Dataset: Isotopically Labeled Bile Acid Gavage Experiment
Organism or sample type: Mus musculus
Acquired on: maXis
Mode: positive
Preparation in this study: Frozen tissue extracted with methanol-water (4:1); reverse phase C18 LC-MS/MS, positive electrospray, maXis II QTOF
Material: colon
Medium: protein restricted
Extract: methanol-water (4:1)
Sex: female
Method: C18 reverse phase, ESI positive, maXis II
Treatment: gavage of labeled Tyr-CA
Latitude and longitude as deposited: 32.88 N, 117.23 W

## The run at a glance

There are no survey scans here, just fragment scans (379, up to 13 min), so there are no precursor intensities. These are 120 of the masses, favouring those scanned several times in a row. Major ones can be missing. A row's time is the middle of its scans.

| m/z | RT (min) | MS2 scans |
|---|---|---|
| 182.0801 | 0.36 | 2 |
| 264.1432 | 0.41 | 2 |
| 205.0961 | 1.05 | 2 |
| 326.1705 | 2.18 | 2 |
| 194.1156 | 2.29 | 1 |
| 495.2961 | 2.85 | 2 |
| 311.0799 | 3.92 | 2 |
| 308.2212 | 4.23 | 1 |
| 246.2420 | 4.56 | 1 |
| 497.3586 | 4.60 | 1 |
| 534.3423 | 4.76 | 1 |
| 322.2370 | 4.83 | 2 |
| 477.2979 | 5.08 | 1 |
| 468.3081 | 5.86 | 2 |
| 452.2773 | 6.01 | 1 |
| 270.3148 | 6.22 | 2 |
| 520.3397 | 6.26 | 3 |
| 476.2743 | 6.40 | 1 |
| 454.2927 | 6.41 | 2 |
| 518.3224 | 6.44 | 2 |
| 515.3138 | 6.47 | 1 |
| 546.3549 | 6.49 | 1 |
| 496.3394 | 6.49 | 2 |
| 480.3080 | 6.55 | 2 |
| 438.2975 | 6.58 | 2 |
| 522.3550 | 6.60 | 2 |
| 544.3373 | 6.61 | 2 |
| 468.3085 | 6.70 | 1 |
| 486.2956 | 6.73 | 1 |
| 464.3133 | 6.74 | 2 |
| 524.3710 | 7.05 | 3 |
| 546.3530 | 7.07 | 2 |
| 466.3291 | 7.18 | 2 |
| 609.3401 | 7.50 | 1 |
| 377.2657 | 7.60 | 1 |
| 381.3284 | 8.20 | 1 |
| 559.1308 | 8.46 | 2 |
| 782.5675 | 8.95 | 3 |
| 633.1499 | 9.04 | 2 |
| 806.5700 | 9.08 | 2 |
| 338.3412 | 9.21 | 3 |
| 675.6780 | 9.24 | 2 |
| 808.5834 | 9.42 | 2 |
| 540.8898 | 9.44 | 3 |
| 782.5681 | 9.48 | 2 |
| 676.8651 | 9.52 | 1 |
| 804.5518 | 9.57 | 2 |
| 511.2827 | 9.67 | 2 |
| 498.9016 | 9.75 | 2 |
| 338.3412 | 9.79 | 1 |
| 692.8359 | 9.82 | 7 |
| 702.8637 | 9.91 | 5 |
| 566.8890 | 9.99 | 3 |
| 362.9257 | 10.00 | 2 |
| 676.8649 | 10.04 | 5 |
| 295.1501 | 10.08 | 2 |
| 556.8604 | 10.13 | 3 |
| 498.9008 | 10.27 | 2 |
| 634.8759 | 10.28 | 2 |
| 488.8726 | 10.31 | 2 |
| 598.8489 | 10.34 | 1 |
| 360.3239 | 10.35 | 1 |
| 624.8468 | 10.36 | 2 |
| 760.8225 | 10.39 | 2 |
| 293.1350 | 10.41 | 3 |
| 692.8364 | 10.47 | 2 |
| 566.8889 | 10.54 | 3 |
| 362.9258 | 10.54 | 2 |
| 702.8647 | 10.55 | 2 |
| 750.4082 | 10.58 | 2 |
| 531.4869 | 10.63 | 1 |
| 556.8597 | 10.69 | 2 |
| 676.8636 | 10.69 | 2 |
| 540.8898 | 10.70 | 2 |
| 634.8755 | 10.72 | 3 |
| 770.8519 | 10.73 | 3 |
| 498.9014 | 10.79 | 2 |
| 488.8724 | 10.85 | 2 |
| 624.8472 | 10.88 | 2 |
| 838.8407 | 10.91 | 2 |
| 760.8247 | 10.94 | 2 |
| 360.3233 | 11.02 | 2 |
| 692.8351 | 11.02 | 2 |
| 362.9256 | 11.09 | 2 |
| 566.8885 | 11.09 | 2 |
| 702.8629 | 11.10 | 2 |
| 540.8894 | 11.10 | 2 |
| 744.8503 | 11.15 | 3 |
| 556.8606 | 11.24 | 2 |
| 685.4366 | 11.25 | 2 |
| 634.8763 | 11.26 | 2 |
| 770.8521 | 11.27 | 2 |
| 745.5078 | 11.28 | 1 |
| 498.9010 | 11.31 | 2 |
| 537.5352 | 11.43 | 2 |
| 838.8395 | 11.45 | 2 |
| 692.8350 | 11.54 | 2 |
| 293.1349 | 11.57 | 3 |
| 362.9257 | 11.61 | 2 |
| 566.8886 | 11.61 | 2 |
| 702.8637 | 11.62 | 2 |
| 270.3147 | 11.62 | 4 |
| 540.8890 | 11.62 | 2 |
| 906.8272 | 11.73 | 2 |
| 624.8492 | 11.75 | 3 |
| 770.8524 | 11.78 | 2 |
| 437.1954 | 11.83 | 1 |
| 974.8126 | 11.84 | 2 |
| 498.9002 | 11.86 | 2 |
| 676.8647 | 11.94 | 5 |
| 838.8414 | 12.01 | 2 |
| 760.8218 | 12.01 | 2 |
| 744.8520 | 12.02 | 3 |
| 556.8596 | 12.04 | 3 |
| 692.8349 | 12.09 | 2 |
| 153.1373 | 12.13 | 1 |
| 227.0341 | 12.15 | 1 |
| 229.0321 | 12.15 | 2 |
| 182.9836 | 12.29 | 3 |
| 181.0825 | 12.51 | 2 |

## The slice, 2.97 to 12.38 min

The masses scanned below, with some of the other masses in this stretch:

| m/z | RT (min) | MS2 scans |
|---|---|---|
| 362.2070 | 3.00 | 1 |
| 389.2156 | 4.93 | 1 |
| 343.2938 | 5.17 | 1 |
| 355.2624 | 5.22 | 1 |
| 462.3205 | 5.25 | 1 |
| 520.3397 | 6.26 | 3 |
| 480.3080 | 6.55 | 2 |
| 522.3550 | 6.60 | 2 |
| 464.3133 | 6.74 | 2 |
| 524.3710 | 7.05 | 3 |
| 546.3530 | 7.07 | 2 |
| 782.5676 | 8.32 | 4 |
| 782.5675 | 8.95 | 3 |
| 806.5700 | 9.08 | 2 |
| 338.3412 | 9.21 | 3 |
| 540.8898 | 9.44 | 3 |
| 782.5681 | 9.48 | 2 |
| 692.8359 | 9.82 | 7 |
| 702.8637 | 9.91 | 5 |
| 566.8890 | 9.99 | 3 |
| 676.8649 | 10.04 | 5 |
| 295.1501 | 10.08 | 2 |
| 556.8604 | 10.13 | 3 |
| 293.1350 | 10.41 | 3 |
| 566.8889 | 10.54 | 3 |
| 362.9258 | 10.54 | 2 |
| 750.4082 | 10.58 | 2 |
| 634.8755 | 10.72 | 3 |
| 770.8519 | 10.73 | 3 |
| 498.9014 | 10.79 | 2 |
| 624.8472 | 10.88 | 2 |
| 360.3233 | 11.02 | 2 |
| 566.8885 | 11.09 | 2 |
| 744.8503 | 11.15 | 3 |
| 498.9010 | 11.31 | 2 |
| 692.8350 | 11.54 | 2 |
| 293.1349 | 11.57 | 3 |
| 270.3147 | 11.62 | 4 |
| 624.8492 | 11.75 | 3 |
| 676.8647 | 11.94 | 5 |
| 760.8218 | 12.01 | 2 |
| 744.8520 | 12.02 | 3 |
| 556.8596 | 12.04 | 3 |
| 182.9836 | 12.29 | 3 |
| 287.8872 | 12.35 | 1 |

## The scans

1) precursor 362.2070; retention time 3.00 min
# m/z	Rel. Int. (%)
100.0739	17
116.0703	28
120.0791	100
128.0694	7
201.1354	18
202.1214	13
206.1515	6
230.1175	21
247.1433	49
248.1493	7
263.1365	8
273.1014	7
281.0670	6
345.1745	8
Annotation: Best ion formula, uncertain: C19H28N3O4+. Another ion of the same compound would help confirm this.
Peaks:
- 100.0739 C5H10NO+
- 116.0703 C5H10NO2+
- 120.0791 C8H10N+
- 128.0694 C6H10NO2+
- 202.1214 C13H16NO+ (loss of C6H12N2O3)
- 206.1515 C13H20NO+ (loss of C6H8N2O3)
- 263.1365 C14H19N2O3+ (loss of C5H9NO)

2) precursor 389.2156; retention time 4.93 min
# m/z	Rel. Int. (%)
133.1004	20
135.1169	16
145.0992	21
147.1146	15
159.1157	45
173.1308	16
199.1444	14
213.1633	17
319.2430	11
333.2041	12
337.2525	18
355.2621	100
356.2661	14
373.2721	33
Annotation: Fragments with one fitting formula: 173.1308 C13H17+, 159.1157 C12H15+, 133.1004 C10H13+. No formula scored well. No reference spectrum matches.

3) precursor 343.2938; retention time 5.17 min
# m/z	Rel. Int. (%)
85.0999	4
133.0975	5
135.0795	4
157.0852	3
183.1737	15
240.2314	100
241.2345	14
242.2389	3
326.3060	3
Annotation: Ion formula C19H39N2O3+; adduct and structure open.

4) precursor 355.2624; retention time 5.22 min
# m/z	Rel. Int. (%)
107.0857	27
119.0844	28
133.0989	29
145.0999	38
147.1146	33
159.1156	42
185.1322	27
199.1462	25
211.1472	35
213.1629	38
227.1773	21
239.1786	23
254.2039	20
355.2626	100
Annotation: Formula candidates: C24H35O2+, score 0.88. Assuming C24H35O2+: peaks explained: 227.1773 C17H23+, 213.1629 C16H21+, 211.1472 C16H19+, 199.1462 C15H19+, 159.1156 C12H15+, 147.1146 C11H15+, 145.0999 C11H13+, 119.0844 C9H11+. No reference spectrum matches.

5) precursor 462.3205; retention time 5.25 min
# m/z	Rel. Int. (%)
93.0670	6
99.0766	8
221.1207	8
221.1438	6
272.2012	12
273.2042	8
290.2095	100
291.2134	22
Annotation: Best ion formula, uncertain: C27H44NO5+.
Peaks:
- 273.2042 C15H29O4+ (loss of C12H15NO)
- 290.2095 C18H28NO2+ (loss of C9H16O3)

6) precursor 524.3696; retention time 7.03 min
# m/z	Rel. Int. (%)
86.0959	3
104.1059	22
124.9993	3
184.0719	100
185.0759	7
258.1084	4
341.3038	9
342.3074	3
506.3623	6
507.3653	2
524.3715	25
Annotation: [M+H]+ of LPC 18:0, C26H54NO7P (rule-based lipid annotation).
Peaks:
- 104.1059 C5H14NO+
- 184.0719 C5H15NO4P+
- 341.3038 C21H41O3+ (loss of C5H14NO4P)
- 524.3715 C26H55NO7P+ precursor

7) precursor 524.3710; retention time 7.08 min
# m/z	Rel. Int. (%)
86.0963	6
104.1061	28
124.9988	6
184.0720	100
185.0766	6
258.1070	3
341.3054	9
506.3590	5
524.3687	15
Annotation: [M+H]+ of LPC 18:0, C26H54NO7P (rule-based lipid annotation). Branching and the place of the chain on the backbone are not determined.
Peaks:
- 86.0963 C5H12N+
- 104.1061 C5H14NO+
- 124.9988 C2H6O4P+
- 184.0720 C5H15NO4P+
- 524.3687 C26H55NO7P+ precursor

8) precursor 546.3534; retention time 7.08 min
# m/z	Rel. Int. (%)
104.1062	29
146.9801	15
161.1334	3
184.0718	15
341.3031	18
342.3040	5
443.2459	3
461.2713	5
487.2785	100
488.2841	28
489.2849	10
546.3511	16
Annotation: Comes out with scan 6, and the two masses fit one molecule, C26H54NO7P, as [M+H]+ there and [M+Na]+ here. [M+Na]+ of LPC 18:0, C26H54NO7P; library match, given at the level the spectrum supports. (lysophosphatidylcholine).
Peaks:
- 104.1062 C5H14NO+
- 146.9801 C2H5NaO4P+
- 341.3031 C21H41O3+
- 546.3511 C26H54NNaO7P+ precursor

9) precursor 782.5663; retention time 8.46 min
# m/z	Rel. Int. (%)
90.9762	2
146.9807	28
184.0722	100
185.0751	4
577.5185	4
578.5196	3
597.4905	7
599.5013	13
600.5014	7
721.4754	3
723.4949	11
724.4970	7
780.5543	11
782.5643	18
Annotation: Ion formula C42H82NNaO8P+; adduct and structure open. Likely class: Glycerophospholipids.
Peaks:
- 146.9807 C2H5NaO4P+
- 600.5014 C33H72NNaO4P+ (loss of C9H10O4)
- 782.5643 C42H82NNaO8P+ precursor

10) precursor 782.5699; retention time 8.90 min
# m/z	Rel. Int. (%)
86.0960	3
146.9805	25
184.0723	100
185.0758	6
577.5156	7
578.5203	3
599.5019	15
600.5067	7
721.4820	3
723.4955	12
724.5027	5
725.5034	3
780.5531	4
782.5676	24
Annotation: Ion formula C42H82NNaO8P+; adduct and structure open. Likely class: Glycerophospholipids.
Peaks:
- 146.9805 C2H5NaO4P+
- 577.5156 C37H69O4+
- 782.5676 C42H82NNaO8P+ precursor

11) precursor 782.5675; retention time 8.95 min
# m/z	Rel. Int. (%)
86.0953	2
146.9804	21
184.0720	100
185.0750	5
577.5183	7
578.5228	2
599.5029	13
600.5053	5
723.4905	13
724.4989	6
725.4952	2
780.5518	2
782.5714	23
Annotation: Ion formula C42H82NNaO8P+; adduct and structure open. Likely class: Glycerophospholipids.
Peaks:
- 146.9804 C2H5NaO4P+
- 723.4905 C39H73NaO8P+ (loss of C3H9N)

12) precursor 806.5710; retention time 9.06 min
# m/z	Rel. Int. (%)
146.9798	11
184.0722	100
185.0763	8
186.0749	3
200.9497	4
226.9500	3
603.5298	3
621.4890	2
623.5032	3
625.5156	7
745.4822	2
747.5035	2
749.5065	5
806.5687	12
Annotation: Likely formula C46H80NO8P ([M+H]+, ion C46H81NO8P+). Likely class: Glycerophospholipids.
Peaks:
- 184.0722 C5H15NO4P+
- 625.5156 C41H69O4+ (loss of C5H12NO4P)
- 749.5065 C43H74O8P+ (loss of C3H7N)
- 806.5687 C46H81NO8P+ precursor

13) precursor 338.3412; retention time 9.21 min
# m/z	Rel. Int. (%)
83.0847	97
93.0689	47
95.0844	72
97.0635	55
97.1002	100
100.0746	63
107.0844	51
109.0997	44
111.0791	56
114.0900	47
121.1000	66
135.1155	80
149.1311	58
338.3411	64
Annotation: C22H43NO, seen as [M+H]+: FA 22:1 amide. Compound class: fatty acid amide.
Peaks:
- 83.0847 C6H11+
- 93.0689 C7H9+
- 95.0844 C7H11+
- 97.0635 C6H9O+
- 97.1002 C7H13+
- 100.0746 C5H10NO+
- 107.0844 C8H11+
- 109.0997 C8H13+
- 111.0791 C7H11O+
- 114.0900 C6H12NO+
- 121.1000 C9H13+
- 135.1155 C10H15+
- 149.1311 C11H17+
- 338.3411 C22H44NO+ precursor

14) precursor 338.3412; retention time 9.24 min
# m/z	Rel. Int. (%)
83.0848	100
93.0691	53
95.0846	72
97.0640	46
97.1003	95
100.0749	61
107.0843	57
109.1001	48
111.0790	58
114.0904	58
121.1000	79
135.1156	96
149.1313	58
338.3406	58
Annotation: Ion formula C22H44NO+; adduct and structure open. Likely class: Fatty Acyls.
Peaks:
- 83.0848 C6H11+
- 93.0691 C7H9+
- 95.0846 C7H11+
- 97.0640 C6H9O+
- 97.1003 C7H13+
- 100.0749 C5H10NO+
- 107.0843 C8H11+
- 109.1001 C8H13+
- 111.0790 C7H11O+
- 114.0904 C6H12NO+
- 121.1000 C9H13+
- 135.1156 C10H15+
- 149.1313 C11H17+
- 338.3406 C22H44NO+ precursor

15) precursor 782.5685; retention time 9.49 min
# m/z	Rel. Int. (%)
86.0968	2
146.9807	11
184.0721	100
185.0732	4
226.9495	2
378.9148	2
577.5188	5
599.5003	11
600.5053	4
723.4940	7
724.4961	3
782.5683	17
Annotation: Ion formula C42H82NNaO8P+; adduct and structure open. Likely class: Glycerophospholipids.
Peaks:
- 146.9807 C2H5NaO4P+
- 599.5003 C39H67O4+
- 782.5683 C42H82NNaO8P+ precursor

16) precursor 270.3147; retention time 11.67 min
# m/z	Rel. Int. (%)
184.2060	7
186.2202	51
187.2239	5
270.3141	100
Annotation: Ion formula C18H40N+; adduct and structure open. Likely class: Organonitrogen compounds.
Peaks:
- 186.2202 C12H28N+ (loss of C6H12)
- 270.3141 C18H40N+ precursor

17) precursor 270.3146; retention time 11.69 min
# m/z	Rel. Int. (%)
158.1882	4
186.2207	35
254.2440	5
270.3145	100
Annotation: Ion formula C18H40N+; adduct and structure open. Likely class: Organonitrogen compounds.
Peaks:
- 158.1882 C10H24N+ (loss of C8H16)
- 186.2207 C12H28N+ (loss of C6H12)
- 270.3145 C18H40N+ precursor

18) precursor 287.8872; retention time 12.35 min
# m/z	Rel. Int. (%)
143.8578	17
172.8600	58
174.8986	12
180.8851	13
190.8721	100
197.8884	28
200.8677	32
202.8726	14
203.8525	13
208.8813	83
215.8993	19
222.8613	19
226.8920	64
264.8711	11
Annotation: Reads as inorganic or metal-containing ion.

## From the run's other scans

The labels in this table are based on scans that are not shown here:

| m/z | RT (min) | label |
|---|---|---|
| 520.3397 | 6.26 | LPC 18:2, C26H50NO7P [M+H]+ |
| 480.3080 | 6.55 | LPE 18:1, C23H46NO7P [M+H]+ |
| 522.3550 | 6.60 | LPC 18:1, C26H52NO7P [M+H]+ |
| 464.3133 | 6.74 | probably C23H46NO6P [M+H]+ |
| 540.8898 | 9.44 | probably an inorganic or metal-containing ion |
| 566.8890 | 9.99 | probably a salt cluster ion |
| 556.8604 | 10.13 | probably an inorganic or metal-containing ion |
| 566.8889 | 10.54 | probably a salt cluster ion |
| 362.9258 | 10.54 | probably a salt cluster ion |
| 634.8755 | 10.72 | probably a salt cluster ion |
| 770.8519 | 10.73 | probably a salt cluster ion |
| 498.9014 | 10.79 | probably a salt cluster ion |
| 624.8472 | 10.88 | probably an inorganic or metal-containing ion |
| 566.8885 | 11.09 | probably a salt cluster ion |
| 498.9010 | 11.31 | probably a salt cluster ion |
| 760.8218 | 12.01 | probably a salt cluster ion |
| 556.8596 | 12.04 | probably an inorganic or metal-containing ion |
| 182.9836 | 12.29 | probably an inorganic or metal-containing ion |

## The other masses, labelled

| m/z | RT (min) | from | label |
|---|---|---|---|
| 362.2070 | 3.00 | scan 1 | tentatively C19H28N3O4+ |
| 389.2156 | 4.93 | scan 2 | unassigned |
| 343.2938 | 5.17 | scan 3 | probably C19H39N2O3+ |
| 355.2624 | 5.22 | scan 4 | unassigned |
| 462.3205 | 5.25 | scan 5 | tentatively C27H44NO5+ |
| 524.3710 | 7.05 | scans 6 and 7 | LPC 18:0, C26H54NO7P [M+H]+ |
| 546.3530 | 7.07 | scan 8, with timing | probably [M+Na]+ of the molecule that gives 524.3710 (LPC 18:0) |
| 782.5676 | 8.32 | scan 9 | C42H82NNaO8P+ |
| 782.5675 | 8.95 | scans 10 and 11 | C42H82NNaO8P+ |
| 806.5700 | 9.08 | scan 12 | probably C46H80NO8P [M+H]+ |
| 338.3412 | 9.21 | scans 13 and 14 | putatively FA 22:1 amide, C22H43NO [M+H]+, usually a lab contaminant |
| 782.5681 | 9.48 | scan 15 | C42H82NNaO8P+ |
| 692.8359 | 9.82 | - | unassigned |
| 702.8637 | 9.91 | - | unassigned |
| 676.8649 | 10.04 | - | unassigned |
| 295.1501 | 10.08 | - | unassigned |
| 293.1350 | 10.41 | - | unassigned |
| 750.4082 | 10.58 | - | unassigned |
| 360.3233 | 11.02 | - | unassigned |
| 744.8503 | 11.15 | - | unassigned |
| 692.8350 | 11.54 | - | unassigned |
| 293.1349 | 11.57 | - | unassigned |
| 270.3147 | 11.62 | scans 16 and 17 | C18H40N+ |
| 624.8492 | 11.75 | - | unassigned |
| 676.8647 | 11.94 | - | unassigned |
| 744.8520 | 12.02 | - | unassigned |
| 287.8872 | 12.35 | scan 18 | probably an inorganic or metal-containing ion |

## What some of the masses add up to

- At 7.05 min, 2 masses probably come from one molecule, LPC 18:0 (C26H54NO7P): 524.3710 [M+H]+ and 546.3530 [M+Na]+.